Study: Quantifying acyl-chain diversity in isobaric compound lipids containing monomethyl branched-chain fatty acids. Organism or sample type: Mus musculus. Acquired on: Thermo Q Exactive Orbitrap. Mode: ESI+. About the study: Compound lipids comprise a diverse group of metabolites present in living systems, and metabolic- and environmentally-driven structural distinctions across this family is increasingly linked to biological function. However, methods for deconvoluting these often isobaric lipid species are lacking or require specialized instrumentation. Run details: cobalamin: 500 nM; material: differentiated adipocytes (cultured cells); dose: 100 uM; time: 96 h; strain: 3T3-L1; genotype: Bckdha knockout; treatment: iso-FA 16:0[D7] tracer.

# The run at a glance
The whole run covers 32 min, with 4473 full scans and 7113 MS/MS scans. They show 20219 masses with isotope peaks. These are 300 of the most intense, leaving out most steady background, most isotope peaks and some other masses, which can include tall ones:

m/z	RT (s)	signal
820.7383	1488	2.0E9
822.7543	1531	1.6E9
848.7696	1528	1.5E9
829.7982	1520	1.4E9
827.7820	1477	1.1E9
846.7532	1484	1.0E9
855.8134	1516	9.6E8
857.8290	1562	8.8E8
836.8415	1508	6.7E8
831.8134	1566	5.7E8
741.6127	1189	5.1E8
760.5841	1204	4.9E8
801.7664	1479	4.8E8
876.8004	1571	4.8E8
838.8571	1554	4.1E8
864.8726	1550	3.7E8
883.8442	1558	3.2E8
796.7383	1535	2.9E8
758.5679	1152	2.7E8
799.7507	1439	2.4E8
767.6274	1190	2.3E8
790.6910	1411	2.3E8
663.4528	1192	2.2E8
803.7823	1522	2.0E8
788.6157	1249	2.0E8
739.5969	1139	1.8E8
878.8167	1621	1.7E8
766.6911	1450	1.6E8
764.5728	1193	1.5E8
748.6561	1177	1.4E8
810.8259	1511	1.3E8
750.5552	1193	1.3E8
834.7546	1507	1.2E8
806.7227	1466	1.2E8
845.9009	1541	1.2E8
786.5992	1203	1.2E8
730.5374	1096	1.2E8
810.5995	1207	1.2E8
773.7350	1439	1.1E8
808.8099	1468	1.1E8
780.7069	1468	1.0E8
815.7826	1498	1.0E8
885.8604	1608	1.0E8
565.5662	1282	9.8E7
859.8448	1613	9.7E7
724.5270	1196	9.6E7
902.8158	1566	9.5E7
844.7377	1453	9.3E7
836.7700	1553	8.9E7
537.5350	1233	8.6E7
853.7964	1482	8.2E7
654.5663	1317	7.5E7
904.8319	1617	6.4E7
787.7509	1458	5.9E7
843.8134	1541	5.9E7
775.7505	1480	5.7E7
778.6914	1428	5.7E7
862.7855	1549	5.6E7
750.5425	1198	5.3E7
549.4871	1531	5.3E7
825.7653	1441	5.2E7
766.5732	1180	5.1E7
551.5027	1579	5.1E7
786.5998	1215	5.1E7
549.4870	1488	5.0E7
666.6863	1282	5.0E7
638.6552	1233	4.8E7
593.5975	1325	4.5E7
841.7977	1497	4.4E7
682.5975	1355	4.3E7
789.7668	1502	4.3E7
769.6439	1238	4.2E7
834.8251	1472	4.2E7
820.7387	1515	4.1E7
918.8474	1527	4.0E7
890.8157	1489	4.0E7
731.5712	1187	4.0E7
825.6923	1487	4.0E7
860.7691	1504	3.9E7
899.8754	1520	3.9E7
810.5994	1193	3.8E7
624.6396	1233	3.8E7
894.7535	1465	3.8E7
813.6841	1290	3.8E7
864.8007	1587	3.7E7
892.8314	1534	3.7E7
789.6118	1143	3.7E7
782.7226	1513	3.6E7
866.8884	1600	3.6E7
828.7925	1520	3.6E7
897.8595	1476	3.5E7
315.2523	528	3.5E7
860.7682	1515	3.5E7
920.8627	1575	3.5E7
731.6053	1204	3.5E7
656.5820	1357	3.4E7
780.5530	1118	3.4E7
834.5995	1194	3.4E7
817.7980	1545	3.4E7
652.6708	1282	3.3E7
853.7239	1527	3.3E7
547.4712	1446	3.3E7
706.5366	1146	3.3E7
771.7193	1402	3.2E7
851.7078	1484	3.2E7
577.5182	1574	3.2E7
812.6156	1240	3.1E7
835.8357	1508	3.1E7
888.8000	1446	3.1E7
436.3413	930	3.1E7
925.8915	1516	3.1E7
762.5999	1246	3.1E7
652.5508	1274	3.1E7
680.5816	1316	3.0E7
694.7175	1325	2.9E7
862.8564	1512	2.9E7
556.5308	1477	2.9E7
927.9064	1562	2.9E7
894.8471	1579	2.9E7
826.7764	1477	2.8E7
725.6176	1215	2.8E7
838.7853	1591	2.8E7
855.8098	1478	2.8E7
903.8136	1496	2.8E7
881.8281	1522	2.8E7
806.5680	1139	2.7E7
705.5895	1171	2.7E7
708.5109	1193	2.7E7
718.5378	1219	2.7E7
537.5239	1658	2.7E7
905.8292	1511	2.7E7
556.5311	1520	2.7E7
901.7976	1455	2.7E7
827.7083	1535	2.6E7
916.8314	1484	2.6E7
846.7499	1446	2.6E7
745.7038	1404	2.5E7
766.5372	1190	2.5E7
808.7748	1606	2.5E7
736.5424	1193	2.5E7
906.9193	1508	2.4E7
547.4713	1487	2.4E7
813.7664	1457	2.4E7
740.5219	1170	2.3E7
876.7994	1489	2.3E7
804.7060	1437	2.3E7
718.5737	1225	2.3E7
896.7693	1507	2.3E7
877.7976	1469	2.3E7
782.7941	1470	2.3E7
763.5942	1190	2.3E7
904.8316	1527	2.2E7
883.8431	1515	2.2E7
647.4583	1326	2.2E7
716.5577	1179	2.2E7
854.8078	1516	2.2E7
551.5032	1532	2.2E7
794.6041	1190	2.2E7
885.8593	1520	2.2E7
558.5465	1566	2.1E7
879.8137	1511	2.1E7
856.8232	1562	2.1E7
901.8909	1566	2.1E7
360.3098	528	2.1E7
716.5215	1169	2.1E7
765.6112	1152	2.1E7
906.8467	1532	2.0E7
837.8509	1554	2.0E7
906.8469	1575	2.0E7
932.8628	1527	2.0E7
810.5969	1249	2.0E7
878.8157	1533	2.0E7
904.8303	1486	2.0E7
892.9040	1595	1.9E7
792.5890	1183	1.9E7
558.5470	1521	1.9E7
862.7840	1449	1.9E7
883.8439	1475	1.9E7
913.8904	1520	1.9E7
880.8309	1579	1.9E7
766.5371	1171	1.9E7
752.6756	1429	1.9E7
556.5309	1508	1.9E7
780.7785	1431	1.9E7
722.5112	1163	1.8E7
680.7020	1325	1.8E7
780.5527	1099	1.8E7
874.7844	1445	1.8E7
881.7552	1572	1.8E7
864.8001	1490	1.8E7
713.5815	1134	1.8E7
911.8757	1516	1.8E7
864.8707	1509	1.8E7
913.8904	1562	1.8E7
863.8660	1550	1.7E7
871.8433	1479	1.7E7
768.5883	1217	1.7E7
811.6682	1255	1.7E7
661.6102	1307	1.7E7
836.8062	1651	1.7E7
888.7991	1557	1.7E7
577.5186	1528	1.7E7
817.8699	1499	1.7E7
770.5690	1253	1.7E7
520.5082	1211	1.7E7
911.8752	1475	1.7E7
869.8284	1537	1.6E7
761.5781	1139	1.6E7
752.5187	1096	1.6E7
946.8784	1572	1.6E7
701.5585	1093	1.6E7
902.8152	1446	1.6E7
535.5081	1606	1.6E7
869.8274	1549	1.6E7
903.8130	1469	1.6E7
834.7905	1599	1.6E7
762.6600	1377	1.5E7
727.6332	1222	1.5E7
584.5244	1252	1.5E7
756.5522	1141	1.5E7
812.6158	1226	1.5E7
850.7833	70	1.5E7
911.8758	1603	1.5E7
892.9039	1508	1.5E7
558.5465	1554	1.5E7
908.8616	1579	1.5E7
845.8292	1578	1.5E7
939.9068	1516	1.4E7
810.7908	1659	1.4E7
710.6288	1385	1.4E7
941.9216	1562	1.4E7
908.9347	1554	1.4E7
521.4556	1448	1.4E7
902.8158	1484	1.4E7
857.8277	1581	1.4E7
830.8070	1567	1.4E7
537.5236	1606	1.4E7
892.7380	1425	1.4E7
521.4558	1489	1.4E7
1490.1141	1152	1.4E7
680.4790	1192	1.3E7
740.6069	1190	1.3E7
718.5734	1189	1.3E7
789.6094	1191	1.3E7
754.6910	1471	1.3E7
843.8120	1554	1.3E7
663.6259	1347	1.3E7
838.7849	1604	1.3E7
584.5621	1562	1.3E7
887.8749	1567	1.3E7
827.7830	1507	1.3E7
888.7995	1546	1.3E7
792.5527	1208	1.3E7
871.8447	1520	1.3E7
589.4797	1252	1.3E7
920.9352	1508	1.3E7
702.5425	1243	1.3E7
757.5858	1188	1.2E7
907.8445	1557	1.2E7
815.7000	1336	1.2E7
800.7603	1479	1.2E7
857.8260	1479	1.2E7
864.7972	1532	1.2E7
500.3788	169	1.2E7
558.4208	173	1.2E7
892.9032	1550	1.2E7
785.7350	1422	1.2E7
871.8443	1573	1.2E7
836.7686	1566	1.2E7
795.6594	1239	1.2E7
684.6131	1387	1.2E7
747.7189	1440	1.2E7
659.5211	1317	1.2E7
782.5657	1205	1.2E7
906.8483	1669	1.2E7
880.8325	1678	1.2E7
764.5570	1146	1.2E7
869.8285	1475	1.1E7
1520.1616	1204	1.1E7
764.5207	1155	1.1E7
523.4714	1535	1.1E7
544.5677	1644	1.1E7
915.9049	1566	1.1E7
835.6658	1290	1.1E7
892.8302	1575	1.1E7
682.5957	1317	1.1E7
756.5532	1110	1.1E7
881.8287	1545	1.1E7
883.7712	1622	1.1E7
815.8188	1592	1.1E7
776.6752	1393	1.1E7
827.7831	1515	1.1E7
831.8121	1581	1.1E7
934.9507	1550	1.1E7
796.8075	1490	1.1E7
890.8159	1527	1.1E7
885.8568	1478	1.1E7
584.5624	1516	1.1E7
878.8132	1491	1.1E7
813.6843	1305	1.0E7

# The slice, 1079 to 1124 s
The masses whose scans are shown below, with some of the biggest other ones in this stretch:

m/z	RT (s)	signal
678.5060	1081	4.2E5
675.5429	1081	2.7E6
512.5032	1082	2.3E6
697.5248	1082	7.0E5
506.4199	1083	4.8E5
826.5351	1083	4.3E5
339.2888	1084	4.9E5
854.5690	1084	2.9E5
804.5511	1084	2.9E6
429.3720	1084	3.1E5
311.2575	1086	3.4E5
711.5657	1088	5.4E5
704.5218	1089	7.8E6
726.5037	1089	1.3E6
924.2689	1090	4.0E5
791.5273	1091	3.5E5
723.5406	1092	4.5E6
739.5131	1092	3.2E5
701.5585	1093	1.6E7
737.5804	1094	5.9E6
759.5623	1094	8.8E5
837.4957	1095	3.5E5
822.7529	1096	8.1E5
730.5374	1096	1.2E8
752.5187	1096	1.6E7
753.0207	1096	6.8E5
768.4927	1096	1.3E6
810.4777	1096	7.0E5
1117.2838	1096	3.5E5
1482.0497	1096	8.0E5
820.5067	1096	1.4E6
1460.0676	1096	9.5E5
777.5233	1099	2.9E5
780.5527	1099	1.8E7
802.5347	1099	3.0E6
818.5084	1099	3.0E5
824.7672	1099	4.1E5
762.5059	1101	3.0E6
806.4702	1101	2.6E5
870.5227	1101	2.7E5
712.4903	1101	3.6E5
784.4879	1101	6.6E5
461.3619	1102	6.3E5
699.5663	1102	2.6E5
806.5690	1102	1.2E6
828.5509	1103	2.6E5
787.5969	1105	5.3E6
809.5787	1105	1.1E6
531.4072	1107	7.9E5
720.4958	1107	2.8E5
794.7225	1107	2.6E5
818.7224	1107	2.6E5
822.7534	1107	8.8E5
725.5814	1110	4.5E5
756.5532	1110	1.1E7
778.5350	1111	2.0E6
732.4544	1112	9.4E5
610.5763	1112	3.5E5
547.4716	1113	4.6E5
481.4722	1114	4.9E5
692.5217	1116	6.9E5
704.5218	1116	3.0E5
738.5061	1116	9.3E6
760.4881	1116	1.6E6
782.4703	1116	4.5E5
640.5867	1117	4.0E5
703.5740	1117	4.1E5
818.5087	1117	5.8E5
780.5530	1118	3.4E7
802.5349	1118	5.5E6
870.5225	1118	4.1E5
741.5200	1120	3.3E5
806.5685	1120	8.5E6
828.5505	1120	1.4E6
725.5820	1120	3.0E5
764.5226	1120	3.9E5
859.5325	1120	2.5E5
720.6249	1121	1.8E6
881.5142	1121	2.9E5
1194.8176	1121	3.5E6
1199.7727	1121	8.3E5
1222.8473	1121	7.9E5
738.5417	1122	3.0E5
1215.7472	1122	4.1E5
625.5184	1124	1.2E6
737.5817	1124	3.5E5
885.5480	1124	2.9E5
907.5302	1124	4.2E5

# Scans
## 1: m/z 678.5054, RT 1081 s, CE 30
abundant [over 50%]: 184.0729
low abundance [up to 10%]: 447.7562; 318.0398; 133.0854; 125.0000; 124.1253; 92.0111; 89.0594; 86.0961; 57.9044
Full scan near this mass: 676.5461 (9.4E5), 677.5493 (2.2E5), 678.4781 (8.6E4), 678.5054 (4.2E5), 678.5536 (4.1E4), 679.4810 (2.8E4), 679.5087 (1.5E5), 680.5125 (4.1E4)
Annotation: PC 28:0, C36H72NO8P, [M+H]+; phosphatidylcholine by its class-specific fragments. Sum composition; the individual chains are not resolved.
Annotated peaks: 86.0961 C5H12N+; 184.0729 C5H15NO4P+

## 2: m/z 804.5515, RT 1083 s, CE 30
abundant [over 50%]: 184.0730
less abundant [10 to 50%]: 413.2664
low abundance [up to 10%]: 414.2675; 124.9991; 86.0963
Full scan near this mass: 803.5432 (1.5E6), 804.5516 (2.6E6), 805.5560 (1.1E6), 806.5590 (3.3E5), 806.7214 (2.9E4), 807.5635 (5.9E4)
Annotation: PC 38:7, C46H78NO8P, [M+H]+; phosphatidylcholine by its class-specific fragments. Only the total of carbons and double bonds is known.
Annotated peaks: 86.0963 C5H12N+; 184.0730 C5H15NO4P+

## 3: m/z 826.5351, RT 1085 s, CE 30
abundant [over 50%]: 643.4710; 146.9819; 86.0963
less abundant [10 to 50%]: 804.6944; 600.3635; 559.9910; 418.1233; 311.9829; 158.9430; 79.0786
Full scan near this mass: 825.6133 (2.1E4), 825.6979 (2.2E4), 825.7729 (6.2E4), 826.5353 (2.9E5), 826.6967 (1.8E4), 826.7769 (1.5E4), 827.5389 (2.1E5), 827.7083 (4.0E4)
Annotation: Comes out with scan 2, and the two masses fit one molecule, C46H78NO8P, as [M+H]+ there and [M+Na]+ here. Probably PC 38:7, C46H78NO8P, as [M+Na]+. A better scan would help confirm this. (p = 0.72).
Annotated peaks: 86.0963 C5H12N+; 146.9819 C2H5NaO4P+; 643.4710 C43H63O4+

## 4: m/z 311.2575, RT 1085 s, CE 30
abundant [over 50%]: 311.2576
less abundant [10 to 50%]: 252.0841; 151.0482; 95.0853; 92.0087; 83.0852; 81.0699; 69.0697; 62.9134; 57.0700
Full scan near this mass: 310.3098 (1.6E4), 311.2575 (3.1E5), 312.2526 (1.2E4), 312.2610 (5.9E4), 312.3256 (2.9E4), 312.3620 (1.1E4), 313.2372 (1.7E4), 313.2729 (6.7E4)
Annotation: Ion formula C19H35O3+; adduct and structure open. Possibly formed in the source. (p = 0.95).
Annotated peaks: 57.0700 C4H9+; 69.0697 C5H9+; 81.0699 C6H9+; 83.0852 C6H11+; 95.0853 C7H11+; 311.2576 C19H35O3+ (precursor)

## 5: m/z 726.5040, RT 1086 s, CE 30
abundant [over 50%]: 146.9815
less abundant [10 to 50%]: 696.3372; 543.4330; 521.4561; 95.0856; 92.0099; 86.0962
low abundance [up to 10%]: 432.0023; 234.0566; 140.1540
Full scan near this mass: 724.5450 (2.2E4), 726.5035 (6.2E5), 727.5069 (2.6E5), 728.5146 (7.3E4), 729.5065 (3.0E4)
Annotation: [M+Na]+ of PC 30:1, C38H74NO8P. (p = 0.95).
Annotated peaks: 86.0962 C5H12N+; 92.0099 C3H3NNaO+; 95.0856 C7H11+; 146.9815 C2H5NaO4P+; 521.4561 C33H61O4+

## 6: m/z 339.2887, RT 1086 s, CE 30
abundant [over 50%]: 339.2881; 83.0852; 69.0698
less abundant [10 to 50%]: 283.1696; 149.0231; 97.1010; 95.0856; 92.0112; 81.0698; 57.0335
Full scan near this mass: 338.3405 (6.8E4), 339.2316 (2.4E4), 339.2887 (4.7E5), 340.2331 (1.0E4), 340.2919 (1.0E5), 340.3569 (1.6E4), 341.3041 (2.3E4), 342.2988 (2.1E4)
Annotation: Ion formula C21H39O3+; adduct and structure open. Possibly formed in the source. (p = 1.00).
Annotated peaks: 57.0335 C3H5O+; 69.0698 C5H9+; 81.0698 C6H9+; 83.0852 C6H11+; 95.0856 C7H11+; 97.1010 C7H13+; 339.2881 C21H39O3+ (precursor)

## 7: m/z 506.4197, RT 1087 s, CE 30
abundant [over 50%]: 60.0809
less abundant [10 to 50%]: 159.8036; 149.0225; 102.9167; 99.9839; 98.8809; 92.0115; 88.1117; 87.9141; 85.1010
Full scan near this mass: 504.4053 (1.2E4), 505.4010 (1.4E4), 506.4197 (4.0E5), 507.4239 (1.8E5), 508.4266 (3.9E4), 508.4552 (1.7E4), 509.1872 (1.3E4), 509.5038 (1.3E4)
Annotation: Ion formula C31H56NO4+; adduct and structure open. A better scan would help confirm this. (p = 0.94).
Annotated peaks: 85.1010 C6H13+; 149.0225 C8H5O3+

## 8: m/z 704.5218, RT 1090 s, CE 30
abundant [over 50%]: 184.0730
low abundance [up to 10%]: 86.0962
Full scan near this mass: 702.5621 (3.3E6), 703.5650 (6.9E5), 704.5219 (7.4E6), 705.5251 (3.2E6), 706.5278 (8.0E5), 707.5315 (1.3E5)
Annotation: Comes out with scan 5, and together they fit one molecule, C38H74NO8P, as [M+Na]+ there and [M+H]+ here. [M+H]+ of PC 30:1, C38H74NO8P. (p = 0.99).
Annotated peaks: 86.0962 C5H12N+; 184.0730 C5H15NO4P+

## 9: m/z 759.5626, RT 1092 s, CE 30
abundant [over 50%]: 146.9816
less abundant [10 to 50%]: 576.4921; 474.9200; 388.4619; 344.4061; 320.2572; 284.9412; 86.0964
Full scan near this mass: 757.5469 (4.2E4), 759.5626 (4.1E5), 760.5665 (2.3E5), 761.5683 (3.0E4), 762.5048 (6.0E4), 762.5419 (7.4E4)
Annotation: Best ion formula, uncertain: C41H80N2O8P+. This ion alone may not settle the call. Much of the strong signal is not assigned to this ion.

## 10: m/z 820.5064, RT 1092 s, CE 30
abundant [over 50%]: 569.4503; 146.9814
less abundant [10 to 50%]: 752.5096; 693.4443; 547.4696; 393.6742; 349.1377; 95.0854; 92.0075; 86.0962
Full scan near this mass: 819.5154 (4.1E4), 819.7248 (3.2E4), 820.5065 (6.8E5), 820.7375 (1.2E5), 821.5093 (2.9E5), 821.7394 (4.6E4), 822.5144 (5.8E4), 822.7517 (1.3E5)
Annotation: By mass alone: 95.0854 C7H11+, 86.0962 C5H12N+. Commonly read as 86.0962 (leucine or isoleucine immonium), though other structures fit.

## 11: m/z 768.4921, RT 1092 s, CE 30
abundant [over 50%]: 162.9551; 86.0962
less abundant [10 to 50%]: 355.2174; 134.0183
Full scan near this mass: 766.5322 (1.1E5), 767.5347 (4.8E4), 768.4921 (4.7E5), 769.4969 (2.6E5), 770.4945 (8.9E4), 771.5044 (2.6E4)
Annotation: Ion formula C40H76KNO8P+; adduct and structure open. (p = 0.90). Likely class: Glycerophospholipids. This ion alone may not settle the call.
Annotated peaks: 86.0962 C5H12N+; 162.9551 C2H5KO4P+

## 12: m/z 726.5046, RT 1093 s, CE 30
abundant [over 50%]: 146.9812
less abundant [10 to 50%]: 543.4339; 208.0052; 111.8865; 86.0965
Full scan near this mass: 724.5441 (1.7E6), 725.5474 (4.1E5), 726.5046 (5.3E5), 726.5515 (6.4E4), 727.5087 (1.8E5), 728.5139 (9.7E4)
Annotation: A weak lead: PC 30:1, C38H74NO8P, [M+Na]+. (p = 0.53).
Annotated peaks: 86.0965 C5H12N+; 146.9812 C2H5NaO4P+

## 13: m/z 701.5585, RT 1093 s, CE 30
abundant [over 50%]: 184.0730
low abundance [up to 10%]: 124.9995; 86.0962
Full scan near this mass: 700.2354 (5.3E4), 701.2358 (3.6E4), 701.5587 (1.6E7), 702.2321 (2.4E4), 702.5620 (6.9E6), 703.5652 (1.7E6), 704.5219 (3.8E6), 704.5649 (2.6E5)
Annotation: sphingomyelin; SM 34:2;O2; C39H77N2O6P; [M+H]+. Sum composition; the individual chains are not resolved.
Annotated peaks: 86.0962 C5H12N+; 184.0730 C5H15NO4P+

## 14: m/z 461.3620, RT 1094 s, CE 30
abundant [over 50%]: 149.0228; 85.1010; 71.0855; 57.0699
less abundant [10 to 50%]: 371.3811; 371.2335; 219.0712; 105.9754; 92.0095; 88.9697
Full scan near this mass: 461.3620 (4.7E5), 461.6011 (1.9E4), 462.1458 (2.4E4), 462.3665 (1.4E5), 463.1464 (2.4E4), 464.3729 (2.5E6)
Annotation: [M+H]+ of C29H48O4; a weak lead is CC(C)CCCCCCCCOC(=O)c1ccccc1C(=O)OCCCCCCCC(C)C or something close to it. (p = 0.51). Likely class: Benzene and substituted derivatives.
Annotated peaks: 57.0699 C4H9+; 71.0855 C5H11+; 85.1010 C6H13+; 149.0228 C8H5O3+
Possible structures for C29H48O4 [M+H]+ (probability): CC(C)CCCCCCCCOC(=O)c1ccccc1C(=O)OCCCCCCCC(C)C: 16%; 1-O-decyl 2-O-undecyl benzene-1,2-dicarboxylate, CCCCCCCCCCCOC(=O)c1ccccc1C(=O)OCCCCCCCCCC: 8%; CC(C)CCCCCCCCCCOC(=O)c1ccccc1C(=O)OCCCCCC(C)C: 5%; 1-O-decyl 2-O-(9-methyldecyl) benzene-1,2-dicarboxylate, CCCCCCCCCCOC(=O)c1ccccc1C(=O)OCCCCCCCCC(C)C: 4%; 2-O-(8-methylnonyl) 1-O-undecyl benzene-1,2-dicarboxylate, CCCCCCCCCCCOC(=O)c1ccccc1C(=O)OCCCCCCCC(C)C: 3%; something else: 64%

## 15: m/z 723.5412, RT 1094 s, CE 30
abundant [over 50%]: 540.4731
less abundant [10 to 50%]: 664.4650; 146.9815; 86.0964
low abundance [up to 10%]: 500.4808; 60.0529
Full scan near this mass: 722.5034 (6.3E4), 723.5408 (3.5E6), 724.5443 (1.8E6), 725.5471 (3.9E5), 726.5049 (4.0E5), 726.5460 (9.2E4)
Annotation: Comes out with scan 13, and the two masses fit one molecule, C39H77N2O6P, as [M+H]+ there and [M+Na]+ here. [M+Na]+ of SM 34:2;O2, C39H77N2O6P. (p = 0.98).
Annotated peaks: 86.0964 C5H12N+; 146.9815 C2H5NaO4P+; 500.4808 C34H62NO+; 540.4731 C34H63NNaO2+; 664.4650 C36H68NNaO6P+ (C3H9N lost)

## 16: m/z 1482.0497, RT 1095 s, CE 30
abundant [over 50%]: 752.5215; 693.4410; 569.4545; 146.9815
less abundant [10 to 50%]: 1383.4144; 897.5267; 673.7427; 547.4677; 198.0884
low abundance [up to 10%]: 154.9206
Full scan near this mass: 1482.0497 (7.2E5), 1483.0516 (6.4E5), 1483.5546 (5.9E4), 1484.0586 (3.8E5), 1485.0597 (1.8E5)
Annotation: Elutes with scan 11, and the two masses fit one molecule, C40H76NO8P, as [M+K]+ there and [2M+Na]+ here. So this ion is probably C80H152N2NaO16P2+.

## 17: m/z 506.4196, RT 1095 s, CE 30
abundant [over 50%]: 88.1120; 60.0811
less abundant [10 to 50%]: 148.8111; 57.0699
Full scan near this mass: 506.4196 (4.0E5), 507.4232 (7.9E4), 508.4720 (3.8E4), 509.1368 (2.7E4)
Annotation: Ion formula C31H56NO4+; adduct and structure open. A better scan would help confirm this. (p = 0.94).
Annotated peaks: 57.0699 C4H9+

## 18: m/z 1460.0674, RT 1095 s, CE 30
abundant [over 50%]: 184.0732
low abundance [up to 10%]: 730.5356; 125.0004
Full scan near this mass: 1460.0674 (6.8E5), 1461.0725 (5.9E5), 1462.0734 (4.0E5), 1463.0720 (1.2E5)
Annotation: Probably PC 32:2, C40H76NO8P, as [2M+H]+. This ion alone may not settle the call. (p = 0.72).
Annotated peaks: 125.0004 C2H6O4P+; 184.0732 C5H15NO4P+

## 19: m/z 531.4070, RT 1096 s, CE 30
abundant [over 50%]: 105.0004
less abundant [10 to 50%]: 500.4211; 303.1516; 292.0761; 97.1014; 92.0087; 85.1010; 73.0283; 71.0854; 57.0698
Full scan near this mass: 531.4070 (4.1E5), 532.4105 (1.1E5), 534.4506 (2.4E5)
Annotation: Best ion formula, uncertain: C30H59O5S+. (p = 0.66).
Annotated peaks: 57.0698 C4H9+; 71.0854 C5H11+; 73.0283 C3H5O2+; 85.1010 C6H13+; 97.1014 C7H13+; 105.0004 C3H5O2S+
Possible structures for C30H58O5S [M+H]+ (probability): Didodecyl 3,3'-sulphinylbispropionate, CCCCCCCCCCCCOC(=O)CC[S+]([O-])CCC(=O)OCCCCCCCCCCCC: 28%; CCCCCCCCCCCCOC(=O)CCSCCC(=O)OCCCCCCCCCCCCO (in silico): 3%; something else: 69%

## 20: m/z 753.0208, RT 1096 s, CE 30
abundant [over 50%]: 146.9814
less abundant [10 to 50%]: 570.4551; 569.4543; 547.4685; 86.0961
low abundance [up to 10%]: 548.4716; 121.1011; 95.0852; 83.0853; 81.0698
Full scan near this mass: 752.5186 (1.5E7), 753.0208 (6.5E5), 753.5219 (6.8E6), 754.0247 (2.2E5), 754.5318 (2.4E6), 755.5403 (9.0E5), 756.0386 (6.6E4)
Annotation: By mass alone: 95.0852 C7H11+, 86.0961 C5H12N+, 81.0698 C6H9+. Commonly read as 86.0961 (leucine or isoleucine immonium), though other structures fit. The spectrum may be mixed.

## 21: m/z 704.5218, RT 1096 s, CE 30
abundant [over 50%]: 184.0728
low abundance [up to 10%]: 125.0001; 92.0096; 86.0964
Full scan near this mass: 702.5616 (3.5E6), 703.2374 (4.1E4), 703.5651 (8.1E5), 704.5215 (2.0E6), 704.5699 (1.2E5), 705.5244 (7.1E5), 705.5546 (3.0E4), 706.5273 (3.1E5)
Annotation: Comes out with scan 5, and together they fit one molecule, C38H74NO8P, as [M+Na]+ there and [M+H]+ here. phosphatidylcholine; PC 30:1; C38H74NO8P; [M+H]+.
Annotated peaks: 86.0964 C5H12N+; 184.0728 C5H15NO4P+

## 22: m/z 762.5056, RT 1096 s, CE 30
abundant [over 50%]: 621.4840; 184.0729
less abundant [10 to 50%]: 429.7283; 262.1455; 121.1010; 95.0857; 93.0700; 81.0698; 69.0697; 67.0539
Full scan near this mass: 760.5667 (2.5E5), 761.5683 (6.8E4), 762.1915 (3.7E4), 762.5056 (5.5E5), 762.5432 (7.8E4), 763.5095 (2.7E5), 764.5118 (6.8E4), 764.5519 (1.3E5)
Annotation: Ion formula C43H73NO8P+; adduct and structure open. (p = 1.00). Likely class: Glycerophospholipids.
Annotated peaks: 67.0539 C5H7+; 69.0697 C5H9+; 81.0698 C6H9+; 93.0700 C7H9+; 95.0857 C7H11+; 121.1010 C9H13+; 184.0729 C5H15NO4P+

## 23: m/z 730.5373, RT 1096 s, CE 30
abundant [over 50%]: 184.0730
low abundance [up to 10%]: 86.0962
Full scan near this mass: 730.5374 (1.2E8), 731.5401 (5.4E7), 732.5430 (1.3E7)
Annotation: Elutes with scan 18, and together they fit one molecule, C40H76NO8P, as [2M+H]+ there and [M+H]+ here. So this ion is probably C40H77NO8P+.
Annotated peaks: 86.0962 C5H12N+; 184.0730 C5H15NO4P+

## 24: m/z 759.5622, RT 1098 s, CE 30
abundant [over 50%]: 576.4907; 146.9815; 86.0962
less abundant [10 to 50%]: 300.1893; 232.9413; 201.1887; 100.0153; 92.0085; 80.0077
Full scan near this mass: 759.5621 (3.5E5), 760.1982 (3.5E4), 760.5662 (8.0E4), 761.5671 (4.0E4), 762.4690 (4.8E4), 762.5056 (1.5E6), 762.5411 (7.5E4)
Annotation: Best ion formula, uncertain: C41H80N2O8P+. This ion alone may not settle the call. Much of the strong signal is not assigned to this ion.

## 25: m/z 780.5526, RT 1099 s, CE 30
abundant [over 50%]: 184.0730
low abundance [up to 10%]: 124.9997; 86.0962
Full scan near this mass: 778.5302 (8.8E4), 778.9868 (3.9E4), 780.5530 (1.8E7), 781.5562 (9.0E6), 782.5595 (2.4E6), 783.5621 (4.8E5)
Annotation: Likely formula C44H78NO8P ([M+H]+, ion C44H79NO8P+). (p = 1.00). Likely class: Glycerophospholipids.
Annotated peaks: 86.0962 C5H12N+; 184.0730 C5H15NO4P+

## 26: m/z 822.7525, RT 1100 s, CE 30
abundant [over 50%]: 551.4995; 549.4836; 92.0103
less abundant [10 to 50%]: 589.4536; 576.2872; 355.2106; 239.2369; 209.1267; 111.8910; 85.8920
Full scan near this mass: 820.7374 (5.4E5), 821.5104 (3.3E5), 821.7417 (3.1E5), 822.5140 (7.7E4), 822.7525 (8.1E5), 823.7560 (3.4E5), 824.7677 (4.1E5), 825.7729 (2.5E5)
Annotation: Level 3: TG 48:1 | C51H96O6 | [M+NH4]+. Sum composition; the individual chains are not resolved.
Annotated peaks: 239.2369 C16H31O+; 355.2106 C19H31O6+

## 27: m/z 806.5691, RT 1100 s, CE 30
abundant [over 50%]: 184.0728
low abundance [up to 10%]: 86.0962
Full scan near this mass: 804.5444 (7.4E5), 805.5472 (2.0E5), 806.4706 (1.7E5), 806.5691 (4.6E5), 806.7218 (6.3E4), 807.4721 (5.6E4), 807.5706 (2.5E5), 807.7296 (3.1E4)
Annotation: phosphatidylcholine; PC 38:6; C46H80NO8P; [M+H]+.
Annotated peaks: 86.0962 C5H12N+; 184.0728 C5H15NO4P+

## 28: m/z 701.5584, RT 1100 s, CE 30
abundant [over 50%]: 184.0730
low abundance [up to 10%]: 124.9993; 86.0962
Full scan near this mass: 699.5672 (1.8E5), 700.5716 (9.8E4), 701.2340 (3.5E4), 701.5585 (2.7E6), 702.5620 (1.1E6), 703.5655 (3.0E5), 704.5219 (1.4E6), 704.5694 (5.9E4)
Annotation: Level 3: SM 34:2;O2 | C39H77N2O6P | [M+H]+.
Annotated peaks: 86.0962 C5H12N+; 184.0730 C5H15NO4P+

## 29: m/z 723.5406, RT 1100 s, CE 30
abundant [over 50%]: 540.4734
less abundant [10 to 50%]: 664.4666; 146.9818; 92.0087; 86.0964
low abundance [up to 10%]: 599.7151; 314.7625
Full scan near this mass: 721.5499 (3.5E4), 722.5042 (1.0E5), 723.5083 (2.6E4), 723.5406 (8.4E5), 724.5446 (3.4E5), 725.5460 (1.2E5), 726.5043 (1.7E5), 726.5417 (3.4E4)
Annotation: Comes out with scan 13, and together they fit one molecule, C39H77N2O6P, as [M+H]+ there and [M+Na]+ here. [M+Na]+ of SM 34:2;O2, C39H77N2O6P. (p = 0.97).
Annotated peaks: 86.0964 C5H12N+; 146.9818 C2H5NaO4P+; 540.4734 C34H63NNaO2+; 664.4666 C36H68NNaO6P+ (C3H9N lost)

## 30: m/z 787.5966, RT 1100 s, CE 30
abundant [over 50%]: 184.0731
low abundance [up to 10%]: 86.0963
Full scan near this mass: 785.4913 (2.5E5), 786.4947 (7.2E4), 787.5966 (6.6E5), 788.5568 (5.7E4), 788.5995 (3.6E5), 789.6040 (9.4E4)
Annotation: Likely formula C43H80NO8P ([M+NH4]+, ion C43H84N2O8P+). (p = 0.74).
Annotated peaks: 86.0963 C5H12N+; 184.0731 C5H15NO4P+

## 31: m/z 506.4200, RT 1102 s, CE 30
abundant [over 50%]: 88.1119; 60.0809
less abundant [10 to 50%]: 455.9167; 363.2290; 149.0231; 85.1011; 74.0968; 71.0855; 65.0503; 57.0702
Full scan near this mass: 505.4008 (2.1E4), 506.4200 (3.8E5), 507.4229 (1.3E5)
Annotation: Ion formula C31H56NO4+; adduct and structure open. (p = 0.96).
Annotated peaks: 57.0702 C4H9+; 71.0855 C5H11+; 85.1011 C6H13+; 149.0231 C8H5O3+

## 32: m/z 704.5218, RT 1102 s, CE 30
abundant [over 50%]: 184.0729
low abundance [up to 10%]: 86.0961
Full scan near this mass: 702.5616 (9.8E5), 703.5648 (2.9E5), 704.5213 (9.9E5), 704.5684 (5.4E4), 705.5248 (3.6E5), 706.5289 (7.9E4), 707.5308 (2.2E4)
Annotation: This mass peaks at the same time as that of scan 5, and the two masses fit one molecule, C38H74NO8P, as [M+Na]+ there and [M+H]+ here. Fragments are those of a phosphatidylcholine. Mass fits PC 30:1, C38H74NO8P, as [M+H]+. Only the total of carbons and double bonds is known.
Annotated peaks: 86.0961 C5H12N+; 184.0729 C5H15NO4P+

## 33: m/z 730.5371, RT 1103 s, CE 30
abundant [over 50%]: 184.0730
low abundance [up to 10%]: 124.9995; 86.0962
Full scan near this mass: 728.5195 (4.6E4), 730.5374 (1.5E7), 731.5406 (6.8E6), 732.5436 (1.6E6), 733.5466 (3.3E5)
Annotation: Comes out with scan 18, and together they fit one molecule, C40H76NO8P, as [2M+H]+ there and [M+H]+ here. Fragments are those of a phosphatidylcholine. Mass fits PC 32:2, C40H76NO8P, as [M+H]+. Only the total of carbons and double bonds is known.
Annotated peaks: 86.0962 C5H12N+; 184.0730 C5H15NO4P+

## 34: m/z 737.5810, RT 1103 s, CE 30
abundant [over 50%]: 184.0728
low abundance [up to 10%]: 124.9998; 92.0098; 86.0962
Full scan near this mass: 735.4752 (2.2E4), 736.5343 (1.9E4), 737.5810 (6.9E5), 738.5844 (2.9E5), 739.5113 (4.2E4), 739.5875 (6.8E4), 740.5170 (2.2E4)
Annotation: Candidate ion formulas, none certain: C39H82N2O8P+ 0.09.

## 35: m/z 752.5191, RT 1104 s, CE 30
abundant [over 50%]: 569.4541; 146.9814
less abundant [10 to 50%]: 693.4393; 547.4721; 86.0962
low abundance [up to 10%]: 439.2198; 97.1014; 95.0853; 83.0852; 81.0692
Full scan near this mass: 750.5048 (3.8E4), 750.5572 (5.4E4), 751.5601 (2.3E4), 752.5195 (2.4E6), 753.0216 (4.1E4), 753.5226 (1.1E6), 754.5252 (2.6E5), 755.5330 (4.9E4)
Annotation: Comes out with scan 11, and the two masses fit one molecule, C40H76NO8P, as [M+K]+ there and [M+Na]+ here. That would make the ion C40H76NNaO8P+.
Annotated peaks: 81.0692 C6H9+; 83.0852 C6H11+; 86.0962 C5H12N+; 95.0853 C7H11+; 97.1014 C7H13+; 146.9814 C2H5NaO4P+; 439.2198 C21H37NaO6P+; 547.4721 C35H63O4+

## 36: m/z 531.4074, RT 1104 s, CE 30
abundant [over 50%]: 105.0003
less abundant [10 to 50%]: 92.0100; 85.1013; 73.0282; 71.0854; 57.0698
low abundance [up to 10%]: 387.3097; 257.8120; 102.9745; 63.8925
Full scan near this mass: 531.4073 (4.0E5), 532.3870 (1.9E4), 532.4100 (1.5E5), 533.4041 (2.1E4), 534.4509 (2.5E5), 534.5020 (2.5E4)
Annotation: Best ion formula, uncertain: C30H59O5S+. (p = 0.66).
Annotated peaks: 57.0698 C4H9+; 71.0854 C5H11+; 73.0282 C3H5O2+; 85.1013 C6H13+; 105.0003 C3H5O2S+; 387.3097 C22H43O5+
Possible structures for C30H58O5S [M+H]+ (probability): Didodecyl 3,3'-sulphinylbispropionate, CCCCCCCCCCCCOC(=O)CC[S+]([O-])CCC(=O)OCCCCCCCCCCCC: 28%; CCCCCCCCCCCCOC(=O)CCSCCC(=O)OCCCCCCCCCCCCO (in silico): 3%; something else: 69%

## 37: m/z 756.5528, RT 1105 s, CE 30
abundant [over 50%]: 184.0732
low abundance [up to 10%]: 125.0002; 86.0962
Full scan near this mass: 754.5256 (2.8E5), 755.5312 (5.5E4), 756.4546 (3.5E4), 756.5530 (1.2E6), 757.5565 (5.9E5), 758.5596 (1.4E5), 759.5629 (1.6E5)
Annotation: Level 3: PC 34:3 | C42H78NO8P | [M+H]+.
Annotated peaks: 86.0962 C5H12N+; 125.0002 C2H6O4P+; 184.0732 C5H15NO4P+

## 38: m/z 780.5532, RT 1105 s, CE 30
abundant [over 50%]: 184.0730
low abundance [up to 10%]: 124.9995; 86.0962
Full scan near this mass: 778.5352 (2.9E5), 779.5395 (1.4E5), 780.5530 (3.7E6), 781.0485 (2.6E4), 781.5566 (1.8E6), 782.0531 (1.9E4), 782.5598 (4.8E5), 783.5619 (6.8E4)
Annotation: phosphatidylcholine; PC 36:5; C44H78NO8P; [M+H]+. Sum composition; the individual chains are not resolved.
Annotated peaks: 86.0962 C5H12N+; 124.9995 C2H6O4P+; 184.0730 C5H15NO4P+

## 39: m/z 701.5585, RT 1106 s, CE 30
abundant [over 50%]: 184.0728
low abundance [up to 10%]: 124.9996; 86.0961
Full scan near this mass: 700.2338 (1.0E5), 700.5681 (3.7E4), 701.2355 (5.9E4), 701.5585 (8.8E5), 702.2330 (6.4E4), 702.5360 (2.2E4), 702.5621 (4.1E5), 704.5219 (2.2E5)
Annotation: Level 3: SM 34:2;O2 | C39H77N2O6P | [M+H]+. Only the total of carbons and double bonds is known.
Annotated peaks: 86.0961 C5H12N+; 124.9996 C2H6O4P+; 184.0728 C5H15NO4P+

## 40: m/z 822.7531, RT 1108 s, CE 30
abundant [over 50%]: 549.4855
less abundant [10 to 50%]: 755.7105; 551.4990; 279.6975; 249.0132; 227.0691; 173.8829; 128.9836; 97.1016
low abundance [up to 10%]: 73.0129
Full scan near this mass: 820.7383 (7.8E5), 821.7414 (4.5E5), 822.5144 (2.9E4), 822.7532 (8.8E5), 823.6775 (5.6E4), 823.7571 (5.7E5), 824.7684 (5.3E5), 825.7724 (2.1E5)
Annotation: [M+NH4]+ of TG 48:1, C51H96O6 (rule-based lipid annotation).
Annotated peaks: 97.1016 C7H13+; 549.4855 C35H65O4+; 755.7105 C47H95O6+ (C4H5N lost)

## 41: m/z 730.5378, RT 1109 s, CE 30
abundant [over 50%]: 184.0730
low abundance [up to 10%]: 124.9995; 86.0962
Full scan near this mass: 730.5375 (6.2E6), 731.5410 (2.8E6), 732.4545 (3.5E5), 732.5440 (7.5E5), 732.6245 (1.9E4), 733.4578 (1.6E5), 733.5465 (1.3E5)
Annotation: This mass peaks at the same time as that of scan 18, and the two masses fit one molecule, C40H76NO8P, as [2M+H]+ there and [M+H]+ here. [M+H]+ of PC 32:2, C40H76NO8P (rule-based lipid annotation). Only the total of carbons and double bonds is known.
Annotated peaks: 86.0962 C5H12N+; 184.0730 C5H15NO4P+

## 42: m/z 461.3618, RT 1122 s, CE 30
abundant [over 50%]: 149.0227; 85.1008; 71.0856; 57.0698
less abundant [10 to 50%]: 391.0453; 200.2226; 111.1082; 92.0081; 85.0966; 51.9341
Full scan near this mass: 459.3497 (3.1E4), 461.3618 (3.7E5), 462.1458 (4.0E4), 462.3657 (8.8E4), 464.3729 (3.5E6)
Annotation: Likely formula C29H48O4 ([M+H]+, ion C29H49O4+). (p = 0.84).
Annotated peaks: 57.0698 C4H9+; 71.0856 C5H11+; 85.1008 C6H13+; 149.0227 C8H5O3+
Possible structures for C29H48O4 [M+H]+ (probability): CC(C)CCCCCCCCCCOC(=O)c1ccccc1C(=O)OCCCCCC(C)C: 8%; CC(C)CCCCCCCCOC(=O)c1ccccc1C(=O)OCCCCCCCC(C)C: 6%; 1-O-decyl 2-O-undecyl benzene-1,2-dicarboxylate, CCCCCCCCCCCOC(=O)c1ccccc1C(=O)OCCCCCCCCCC: 4%; something else: 82%

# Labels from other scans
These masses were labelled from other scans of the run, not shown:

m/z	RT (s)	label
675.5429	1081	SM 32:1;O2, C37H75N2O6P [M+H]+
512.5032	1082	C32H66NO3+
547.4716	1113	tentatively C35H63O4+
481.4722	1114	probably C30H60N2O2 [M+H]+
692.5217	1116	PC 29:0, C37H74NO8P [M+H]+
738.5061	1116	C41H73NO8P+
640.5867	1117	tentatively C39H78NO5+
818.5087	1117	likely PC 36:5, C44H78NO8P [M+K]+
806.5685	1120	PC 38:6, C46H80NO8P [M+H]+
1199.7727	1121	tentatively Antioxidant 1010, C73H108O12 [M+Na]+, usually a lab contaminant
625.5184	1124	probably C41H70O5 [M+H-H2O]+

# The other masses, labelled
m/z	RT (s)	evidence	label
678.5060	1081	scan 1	PC 28:0, C36H72NO8P [M+H]+
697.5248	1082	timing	probably [M+Na]+ of the molecule that gives 675.5429 (SM 32:1;O2)
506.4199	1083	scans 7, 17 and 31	probably C31H56NO4+
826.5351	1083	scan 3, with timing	probably [M+Na]+ of the molecule that gives 804.5511 (PC 38:7)
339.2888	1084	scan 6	C21H39O3+
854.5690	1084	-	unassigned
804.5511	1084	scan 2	PC 38:7, C46H78NO8P [M+H]+
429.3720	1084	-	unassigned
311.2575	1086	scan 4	C19H35O3+
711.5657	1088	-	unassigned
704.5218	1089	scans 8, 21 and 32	PC 30:1, C38H74NO8P [M+H]+
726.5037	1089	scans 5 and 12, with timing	probably [M+Na]+ of the molecule that gives 704.5218 (PC 30:1)
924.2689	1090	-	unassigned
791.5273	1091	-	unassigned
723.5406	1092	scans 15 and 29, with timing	probably [M+Na]+ of the molecule that gives 701.5585 (SM 34:2;O2)
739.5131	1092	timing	probably [M+K]+ of the molecule that gives 701.5585 (SM 34:2;O2)
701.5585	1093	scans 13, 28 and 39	SM 34:2;O2, C39H77N2O6P [M+H]+
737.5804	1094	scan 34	unassigned
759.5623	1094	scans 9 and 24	tentatively C41H80N2O8P+ (the spectrum may be mixed)
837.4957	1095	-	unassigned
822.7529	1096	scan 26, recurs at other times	TG 48:1, C51H96O6 [M+NH4]+ (perhaps background, or a peak's tail)
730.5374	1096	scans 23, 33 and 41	PC 32:2, C40H76NO8P [M+H]+
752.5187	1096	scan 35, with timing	probably [M+Na]+ of the molecule that gives 730.5374 (PC 32:2)
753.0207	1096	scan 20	unassigned
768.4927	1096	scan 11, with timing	probably [M+K]+ of the molecule that gives 730.5374 (PC 32:2)
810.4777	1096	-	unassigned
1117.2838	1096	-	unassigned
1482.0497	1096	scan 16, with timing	probably [2M+Na]+ of the molecule that gives 730.5374 (PC 32:2)
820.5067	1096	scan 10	unassigned
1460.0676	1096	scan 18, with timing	probably [2M+H]+ of the molecule that gives 730.5374 (PC 32:2)
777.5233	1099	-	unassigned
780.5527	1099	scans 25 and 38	PC 36:5, C44H78NO8P [M+H]+
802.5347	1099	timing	probably [M+Na]+ of the molecule that gives 780.5527 (PC 36:5)
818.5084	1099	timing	probably [M+K]+ of the molecule that gives 780.5527 (PC 36:5)
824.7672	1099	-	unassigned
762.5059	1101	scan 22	C43H73NO8P+, which with 784.4879 and 806.4702 fits [M+H]+ of C43H72NO8P
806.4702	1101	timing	probably [M+2Na-H]+ of the molecule that gives 762.5059 (C43H72NO8P)
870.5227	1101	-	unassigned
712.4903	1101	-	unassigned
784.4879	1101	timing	probably [M+Na]+ of the molecule that gives 762.5059 (C43H72NO8P)
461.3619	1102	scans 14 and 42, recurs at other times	tentatively CC(C)CCCCCCCCOC(=O)c1ccccc1C(=O)OCCCCCCCC(C)C or an isomer, C29H48O4 [M+H]+, usually a lab contaminant (perhaps background, or a peak's tail)
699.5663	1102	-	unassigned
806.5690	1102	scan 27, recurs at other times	PC 38:6, C46H80NO8P [M+H]+ (perhaps background, or a peak's tail)
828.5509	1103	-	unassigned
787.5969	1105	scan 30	probably C43H80NO8P [M+NH4]+
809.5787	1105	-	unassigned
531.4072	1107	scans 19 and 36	tentatively C30H59O5S+
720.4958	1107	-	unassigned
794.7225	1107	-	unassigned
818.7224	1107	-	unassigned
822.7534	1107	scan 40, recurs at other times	TG 48:1, C51H96O6 [M+NH4]+ (perhaps background, or a peak's tail)
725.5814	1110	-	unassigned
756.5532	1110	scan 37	PC 34:3, C42H78NO8P [M+H]+
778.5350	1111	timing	probably [M+Na]+ of the molecule that gives 756.5532 (PC 34:3)
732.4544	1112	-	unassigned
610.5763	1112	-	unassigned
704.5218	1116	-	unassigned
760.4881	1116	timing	probably [M+Na]+ of the molecule that gives 738.5061 (C41H72NO8P)
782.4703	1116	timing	probably [M+2Na-H]+ of the molecule that gives 738.5061 (C41H72NO8P)
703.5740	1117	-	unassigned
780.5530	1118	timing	probably [M+H]+ of the molecule that gives 818.5087 (likely PC 36:5)
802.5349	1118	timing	probably [M+Na]+ of the molecule that gives 818.5087 (likely PC 36:5)
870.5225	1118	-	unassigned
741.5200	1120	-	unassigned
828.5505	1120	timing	probably [M+Na]+ of the molecule that gives 806.5685 (PC 38:6)
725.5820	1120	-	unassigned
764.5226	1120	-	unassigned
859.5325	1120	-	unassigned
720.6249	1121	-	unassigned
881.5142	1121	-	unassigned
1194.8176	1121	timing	probably [M+NH4]+ of the molecule that gives 1199.7727 (tentatively Antioxidant 1010), usually a lab contaminant
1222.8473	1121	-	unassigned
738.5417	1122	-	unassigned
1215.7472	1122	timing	probably [M+K]+ of the molecule that gives 1199.7727 (tentatively Antioxidant 1010), usually a lab contaminant
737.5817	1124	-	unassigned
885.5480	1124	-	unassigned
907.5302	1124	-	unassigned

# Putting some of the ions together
- At 1081 s, 2 masses probably come from one molecule, SM 32:1;O2 (C37H75N2O6P): 675.5429 [M+H]+ and 697.5248 [M+Na]+.
- At 1084 s, 2 masses probably come from one molecule, PC 38:7 (C46H78NO8P): 804.5511 [M+H]+ and 826.5351 [M+Na]+.
- At 1089 s, 2 masses probably come from one molecule, PC 30:1 (C38H74NO8P): 704.5218 [M+H]+ and 726.5037 [M+Na]+.
- At 1093 s, 3 masses probably come from one molecule, SM 34:2;O2 (C39H77N2O6P): 701.5585 [M+H]+, 723.5406 [M+Na]+ and 739.5131 [M+K]+.
- At 1096 s, 5 masses probably come from one molecule, PC 32:2 (C40H76NO8P): 730.5374 [M+H]+, 752.5187 [M+Na]+, 768.4927 [M+K]+, 1460.0676 [2M+H]+ and 1482.0497 [2M+Na]+.
- At 1099 s, 3 masses probably come from one molecule, PC 36:5 (C44H78NO8P): 780.5527 [M+H]+, 802.5347 [M+Na]+ and 818.5084 [M+K]+.
- At 1101 s, 3 masses probably come from one molecule, C43H72NO8P: 762.5059 [M+H]+, 784.4879 [M+Na]+ and 806.4702 [M+2Na-H]+.
- At 1110 s, 2 masses probably come from one molecule, PC 34:3 (C42H78NO8P): 756.5532 [M+H]+ and 778.5350 [M+Na]+.
- At 1116 s, 3 masses probably come from one molecule, C41H72NO8P: 738.5061 [M+H]+, 760.4881 [M+Na]+ and 782.4703 [M+2Na-H]+.
- At 1117 s, 3 masses probably come from one molecule, likely PC 36:5 (C44H78NO8P): 818.5087 [M+K]+, 780.5530 [M+H]+ and 802.5349 [M+Na]+.
- At 1120 s, 2 masses probably come from one molecule, PC 38:6 (C46H80NO8P): 806.5685 [M+H]+ and 828.5505 [M+Na]+.
- At 1121 s, 3 masses probably come from one molecule, tentatively Antioxidant 1010 (C73H108O12), usually a lab contaminant: 1199.7727 [M+Na]+, 1194.8176 [M+NH4]+ and 1215.7472 [M+K]+.